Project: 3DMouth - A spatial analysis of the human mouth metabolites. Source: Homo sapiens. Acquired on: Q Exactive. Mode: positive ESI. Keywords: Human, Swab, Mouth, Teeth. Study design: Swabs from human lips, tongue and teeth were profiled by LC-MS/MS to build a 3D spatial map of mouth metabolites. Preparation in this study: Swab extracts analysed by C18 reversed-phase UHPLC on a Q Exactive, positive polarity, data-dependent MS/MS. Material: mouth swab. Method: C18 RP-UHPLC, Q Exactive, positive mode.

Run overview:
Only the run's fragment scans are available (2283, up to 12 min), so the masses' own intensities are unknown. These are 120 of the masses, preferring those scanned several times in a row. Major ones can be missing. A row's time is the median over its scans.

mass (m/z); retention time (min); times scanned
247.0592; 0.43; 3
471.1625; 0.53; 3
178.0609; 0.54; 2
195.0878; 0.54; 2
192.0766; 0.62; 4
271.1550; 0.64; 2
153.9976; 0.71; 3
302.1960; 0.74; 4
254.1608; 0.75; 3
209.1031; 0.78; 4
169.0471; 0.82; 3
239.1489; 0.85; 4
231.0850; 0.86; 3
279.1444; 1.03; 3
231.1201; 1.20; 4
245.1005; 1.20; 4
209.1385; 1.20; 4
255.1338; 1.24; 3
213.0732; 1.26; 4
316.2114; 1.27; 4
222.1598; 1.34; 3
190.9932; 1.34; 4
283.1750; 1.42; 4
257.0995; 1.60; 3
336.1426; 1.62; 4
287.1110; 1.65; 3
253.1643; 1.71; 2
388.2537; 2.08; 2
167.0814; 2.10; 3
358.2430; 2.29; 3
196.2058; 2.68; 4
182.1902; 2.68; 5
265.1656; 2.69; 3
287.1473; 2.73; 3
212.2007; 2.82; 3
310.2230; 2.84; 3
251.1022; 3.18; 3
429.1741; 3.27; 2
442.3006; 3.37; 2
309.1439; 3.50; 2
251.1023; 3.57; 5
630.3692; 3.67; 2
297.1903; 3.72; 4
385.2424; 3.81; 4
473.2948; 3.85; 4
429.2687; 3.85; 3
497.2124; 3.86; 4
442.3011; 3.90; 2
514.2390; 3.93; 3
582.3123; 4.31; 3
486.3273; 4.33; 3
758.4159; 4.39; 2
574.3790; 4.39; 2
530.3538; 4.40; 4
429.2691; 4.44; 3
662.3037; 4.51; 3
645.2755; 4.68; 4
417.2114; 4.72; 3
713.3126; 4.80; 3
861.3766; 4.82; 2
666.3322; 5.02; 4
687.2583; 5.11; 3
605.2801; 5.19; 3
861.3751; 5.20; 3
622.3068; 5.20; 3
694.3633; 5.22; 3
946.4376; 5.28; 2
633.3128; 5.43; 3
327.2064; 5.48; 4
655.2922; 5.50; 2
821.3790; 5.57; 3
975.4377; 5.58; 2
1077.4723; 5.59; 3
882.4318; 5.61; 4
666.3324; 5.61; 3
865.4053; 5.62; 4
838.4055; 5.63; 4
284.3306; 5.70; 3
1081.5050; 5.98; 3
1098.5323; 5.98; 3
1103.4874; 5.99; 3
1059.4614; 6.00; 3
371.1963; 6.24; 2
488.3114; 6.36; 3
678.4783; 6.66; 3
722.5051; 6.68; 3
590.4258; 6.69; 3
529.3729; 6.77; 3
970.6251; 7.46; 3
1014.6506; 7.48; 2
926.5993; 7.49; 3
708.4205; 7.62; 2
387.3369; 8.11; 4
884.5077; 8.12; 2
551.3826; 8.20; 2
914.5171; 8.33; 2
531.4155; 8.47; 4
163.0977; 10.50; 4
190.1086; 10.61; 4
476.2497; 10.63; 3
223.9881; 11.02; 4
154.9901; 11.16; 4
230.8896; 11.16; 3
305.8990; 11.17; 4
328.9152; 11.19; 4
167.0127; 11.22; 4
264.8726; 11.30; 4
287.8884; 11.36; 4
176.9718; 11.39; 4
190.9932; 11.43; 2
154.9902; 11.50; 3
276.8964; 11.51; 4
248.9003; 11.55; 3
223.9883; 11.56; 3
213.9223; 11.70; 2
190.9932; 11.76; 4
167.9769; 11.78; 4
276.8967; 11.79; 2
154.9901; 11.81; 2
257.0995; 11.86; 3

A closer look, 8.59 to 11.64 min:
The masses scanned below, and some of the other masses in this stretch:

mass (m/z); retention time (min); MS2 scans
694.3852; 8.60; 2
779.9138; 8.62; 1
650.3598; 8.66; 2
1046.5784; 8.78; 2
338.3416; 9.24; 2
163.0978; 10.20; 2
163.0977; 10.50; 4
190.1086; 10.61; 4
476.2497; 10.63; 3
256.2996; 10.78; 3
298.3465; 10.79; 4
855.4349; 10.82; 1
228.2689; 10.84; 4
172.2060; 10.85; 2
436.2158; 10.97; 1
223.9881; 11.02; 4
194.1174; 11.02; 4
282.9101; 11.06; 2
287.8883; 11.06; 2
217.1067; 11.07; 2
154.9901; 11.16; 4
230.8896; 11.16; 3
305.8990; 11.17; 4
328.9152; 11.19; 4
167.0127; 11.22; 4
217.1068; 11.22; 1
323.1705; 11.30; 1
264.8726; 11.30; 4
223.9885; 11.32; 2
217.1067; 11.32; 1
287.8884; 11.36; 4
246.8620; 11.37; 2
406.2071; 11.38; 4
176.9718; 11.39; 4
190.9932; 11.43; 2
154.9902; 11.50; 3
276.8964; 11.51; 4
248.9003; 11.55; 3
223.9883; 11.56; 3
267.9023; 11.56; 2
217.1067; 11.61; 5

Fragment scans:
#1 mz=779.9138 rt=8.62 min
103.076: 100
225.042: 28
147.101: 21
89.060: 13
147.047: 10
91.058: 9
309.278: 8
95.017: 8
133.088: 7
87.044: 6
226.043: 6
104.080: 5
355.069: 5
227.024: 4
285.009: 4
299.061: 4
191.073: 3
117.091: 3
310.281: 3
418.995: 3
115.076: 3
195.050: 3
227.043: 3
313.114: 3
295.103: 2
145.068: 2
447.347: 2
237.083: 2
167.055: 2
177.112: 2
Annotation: By mass alone: 89.060 C4H9O2+, 87.044 C4H7O2+.

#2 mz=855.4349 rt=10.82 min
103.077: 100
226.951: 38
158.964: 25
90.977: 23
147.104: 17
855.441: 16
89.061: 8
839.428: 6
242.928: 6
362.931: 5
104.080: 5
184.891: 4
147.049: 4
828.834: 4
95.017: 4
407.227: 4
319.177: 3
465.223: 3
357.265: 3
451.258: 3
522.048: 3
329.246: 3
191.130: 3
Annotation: By mass alone: 103.077 C5H11O2+, 89.061 C4H9O2+.

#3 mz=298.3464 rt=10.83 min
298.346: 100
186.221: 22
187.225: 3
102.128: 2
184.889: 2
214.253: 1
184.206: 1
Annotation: Ion formula C20H44N+; adduct and structure open. Confidence 0.97. Class: Organonitrogen compounds.
Fragment ions: 298.346 C20H44N+ precursor; 186.221 C12H28N+; 102.128 C6H16N+

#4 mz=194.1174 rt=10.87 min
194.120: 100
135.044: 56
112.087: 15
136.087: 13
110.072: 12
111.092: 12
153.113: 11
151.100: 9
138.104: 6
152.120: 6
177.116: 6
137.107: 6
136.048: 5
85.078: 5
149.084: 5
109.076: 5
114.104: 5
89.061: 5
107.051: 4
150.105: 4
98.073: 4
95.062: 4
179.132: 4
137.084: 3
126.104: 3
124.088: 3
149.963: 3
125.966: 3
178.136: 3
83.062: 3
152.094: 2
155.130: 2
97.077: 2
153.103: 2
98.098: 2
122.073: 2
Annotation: Ion formula C11H16NO2+; adduct and structure open. Confidence 0.99.
Fragment ions: 194.120 C11H16NO2+ precursor; 135.044 C8H7O2+; 107.051 C7H7O+

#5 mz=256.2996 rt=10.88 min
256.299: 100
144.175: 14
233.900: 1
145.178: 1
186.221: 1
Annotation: Ion formula C17H38N+; adduct and structure open. Confidence 1.00. Class: Organonitrogen compounds.
Fragment ions: 256.299 C17H38N+ precursor; 144.175 C9H22N+

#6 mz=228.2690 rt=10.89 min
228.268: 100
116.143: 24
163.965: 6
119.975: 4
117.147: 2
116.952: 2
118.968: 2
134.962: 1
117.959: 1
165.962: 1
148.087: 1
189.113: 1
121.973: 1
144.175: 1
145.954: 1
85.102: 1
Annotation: Ion formula C15H34N+; adduct and structure open. Confidence 1.00. Class: Organonitrogen compounds.
Fragment ions: 228.268 C15H34N+ precursor; 116.143 C7H18N+

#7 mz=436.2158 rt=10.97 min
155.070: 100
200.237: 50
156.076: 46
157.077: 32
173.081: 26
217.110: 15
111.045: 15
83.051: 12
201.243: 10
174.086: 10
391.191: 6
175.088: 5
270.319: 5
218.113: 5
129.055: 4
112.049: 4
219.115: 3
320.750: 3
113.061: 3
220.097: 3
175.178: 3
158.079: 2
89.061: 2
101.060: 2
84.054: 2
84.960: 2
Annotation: Reads as magnesium adduct ion (MgC16H34N3O9+). This scan alone may not settle the call. Confidence 0.72.

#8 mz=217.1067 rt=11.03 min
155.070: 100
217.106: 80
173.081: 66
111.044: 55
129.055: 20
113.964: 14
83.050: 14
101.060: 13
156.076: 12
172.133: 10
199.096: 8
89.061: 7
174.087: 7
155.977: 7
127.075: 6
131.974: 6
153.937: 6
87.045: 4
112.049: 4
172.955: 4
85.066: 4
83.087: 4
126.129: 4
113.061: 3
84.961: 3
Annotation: Ion formula C10H17O5+; adduct and structure open. Possibly formed in the source. Confidence 0.99.
Fragment ions: 217.106 C10H17O5+ precursor; 199.096 C10H15O4+; 173.081 C8H13O4+; 129.055 C6H9O3+; 127.075 C7H11O2+; 111.044 C6H7O2+; 101.060 C5H9O2+; 89.061 C4H9O2+; 87.045 C4H7O2+; 83.050 C5H7O+

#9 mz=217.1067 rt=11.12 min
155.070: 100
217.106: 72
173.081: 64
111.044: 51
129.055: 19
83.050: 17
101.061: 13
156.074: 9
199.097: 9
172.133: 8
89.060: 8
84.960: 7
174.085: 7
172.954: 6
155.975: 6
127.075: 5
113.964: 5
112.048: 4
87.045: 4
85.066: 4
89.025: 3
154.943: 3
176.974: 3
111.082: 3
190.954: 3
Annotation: Ion formula C10H17O5+; adduct and structure open. Confidence 0.99.
Fragment ions: 217.106 C10H17O5+ precursor; 199.097 C10H15O4+; 173.081 C8H13O4+; 129.055 C6H9O3+; 127.075 C7H11O2+; 111.044 C6H7O2+; 101.061 C5H9O2+; 89.060 C4H9O2+; 87.045 C4H7O2+; 83.050 C5H7O+

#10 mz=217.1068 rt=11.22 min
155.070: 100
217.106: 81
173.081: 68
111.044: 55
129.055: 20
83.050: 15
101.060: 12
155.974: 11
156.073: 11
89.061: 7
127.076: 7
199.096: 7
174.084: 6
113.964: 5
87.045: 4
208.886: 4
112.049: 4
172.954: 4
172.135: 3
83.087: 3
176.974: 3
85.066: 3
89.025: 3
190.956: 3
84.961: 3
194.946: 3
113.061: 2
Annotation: Ion formula C10H17O5+; adduct and structure open. Confidence 0.99.
Fragment ions: 217.106 C10H17O5+ precursor; 199.096 C10H15O4+; 173.081 C8H13O4+; 129.055 C6H9O3+; 127.076 C7H11O2+; 111.044 C6H7O2+; 101.060 C5H9O2+; 89.061 C4H9O2+; 87.045 C4H7O2+; 83.050 C5H7O+

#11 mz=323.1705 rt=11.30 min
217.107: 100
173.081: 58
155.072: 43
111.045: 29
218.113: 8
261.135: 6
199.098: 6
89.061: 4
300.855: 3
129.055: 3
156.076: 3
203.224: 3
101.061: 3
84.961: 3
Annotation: Ion formula C14H27O8+; adduct and structure open. Confidence 0.98. Class: Fatty Acyls.
Fragment ions: 261.135 C12H21O6+; 217.107 C10H17O5+; 173.081 C8H13O4+; 111.045 C6H7O2+; 89.061 C4H9O2+

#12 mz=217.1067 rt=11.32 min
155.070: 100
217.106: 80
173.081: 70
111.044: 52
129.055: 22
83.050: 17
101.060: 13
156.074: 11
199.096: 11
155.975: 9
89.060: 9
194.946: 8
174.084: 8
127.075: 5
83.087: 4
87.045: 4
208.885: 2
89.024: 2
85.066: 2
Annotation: Ion formula C10H17O5+; adduct and structure open. Confidence 0.99.
Fragment ions: 217.106 C10H17O5+ precursor; 199.096 C10H15O4+; 173.081 C8H13O4+; 129.055 C6H9O3+; 127.075 C7H11O2+; 111.044 C6H7O2+; 101.060 C5H9O2+; 89.060 C4H9O2+; 83.087 C6H11+; 83.050 C5H7O+

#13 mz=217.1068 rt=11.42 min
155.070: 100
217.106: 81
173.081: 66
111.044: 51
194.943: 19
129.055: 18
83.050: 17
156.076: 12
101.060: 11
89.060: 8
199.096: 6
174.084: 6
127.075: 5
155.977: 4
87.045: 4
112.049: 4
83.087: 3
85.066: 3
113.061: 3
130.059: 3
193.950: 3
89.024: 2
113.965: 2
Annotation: Ion formula C10H17O5+; adduct and structure open. Confidence 0.99.
Fragment ions: 217.106 C10H17O5+ precursor; 199.096 C10H15O4+; 173.081 C8H13O4+; 129.055 C6H9O3+; 127.075 C7H11O2+; 111.044 C6H7O2+; 101.060 C5H9O2+; 89.060 C4H9O2+; 83.050 C5H7O+

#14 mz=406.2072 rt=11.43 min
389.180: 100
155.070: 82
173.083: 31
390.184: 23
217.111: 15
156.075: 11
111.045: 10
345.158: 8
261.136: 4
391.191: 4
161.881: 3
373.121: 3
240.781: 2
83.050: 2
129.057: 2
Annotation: Ion formula C18H32NO9+; adduct and structure open. Confidence 0.99.
Fragment ions: 389.180 C18H29O9+; 345.158 C16H25O8+; 111.045 C6H7O2+

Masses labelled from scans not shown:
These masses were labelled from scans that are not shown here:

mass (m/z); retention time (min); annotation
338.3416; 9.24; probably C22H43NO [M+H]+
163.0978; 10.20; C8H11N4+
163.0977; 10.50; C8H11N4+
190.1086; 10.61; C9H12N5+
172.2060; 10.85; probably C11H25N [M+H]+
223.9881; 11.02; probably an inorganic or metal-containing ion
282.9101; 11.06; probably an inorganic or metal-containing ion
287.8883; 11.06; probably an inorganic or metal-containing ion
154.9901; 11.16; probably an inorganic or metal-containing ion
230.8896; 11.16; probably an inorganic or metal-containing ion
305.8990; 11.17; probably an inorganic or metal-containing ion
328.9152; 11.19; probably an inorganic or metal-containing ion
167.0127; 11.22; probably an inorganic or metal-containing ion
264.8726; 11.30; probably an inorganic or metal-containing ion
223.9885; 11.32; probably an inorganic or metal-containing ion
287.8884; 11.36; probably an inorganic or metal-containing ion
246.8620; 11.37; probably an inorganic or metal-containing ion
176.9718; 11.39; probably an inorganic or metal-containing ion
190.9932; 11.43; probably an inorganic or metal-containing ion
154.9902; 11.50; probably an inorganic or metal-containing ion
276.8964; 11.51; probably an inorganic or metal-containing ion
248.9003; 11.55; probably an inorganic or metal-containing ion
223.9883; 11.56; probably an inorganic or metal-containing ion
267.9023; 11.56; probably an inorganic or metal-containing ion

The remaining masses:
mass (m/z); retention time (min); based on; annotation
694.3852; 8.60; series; probably a PEG-type polymer or detergent, one of a series with steps of C2H4O
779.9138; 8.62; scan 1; unknown
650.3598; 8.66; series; probably a PEG-type polymer or detergent, one of a series with steps of C2H4O
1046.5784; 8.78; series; probably a PEG-type polymer or detergent, one of a series with steps of C2H4O
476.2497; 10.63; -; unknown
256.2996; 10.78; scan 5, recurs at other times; C17H38N+ (perhaps background, or a peak's tail)
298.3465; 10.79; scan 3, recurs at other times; C20H44N+ (perhaps background, or a peak's tail)
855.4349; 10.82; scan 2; unknown
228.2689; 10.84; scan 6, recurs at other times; C15H34N+ (perhaps background, or a peak's tail)
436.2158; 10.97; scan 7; probably a magnesium adduct ion
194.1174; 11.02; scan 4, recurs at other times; C11H16NO2+ (perhaps background, or a peak's tail)
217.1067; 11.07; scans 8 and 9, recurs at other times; C10H17O5+ (perhaps background, or a peak's tail)
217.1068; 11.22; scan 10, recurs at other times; C10H17O5+ (perhaps background, or a peak's tail)
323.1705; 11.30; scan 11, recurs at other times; C14H27O8+ (perhaps background, or a peak's tail)
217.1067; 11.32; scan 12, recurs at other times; C10H17O5+ (perhaps background, or a peak's tail)
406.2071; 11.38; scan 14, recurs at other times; C18H32NO9+ (perhaps background, or a peak's tail)
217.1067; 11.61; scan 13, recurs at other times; C10H17O5+ (perhaps background, or a peak's tail)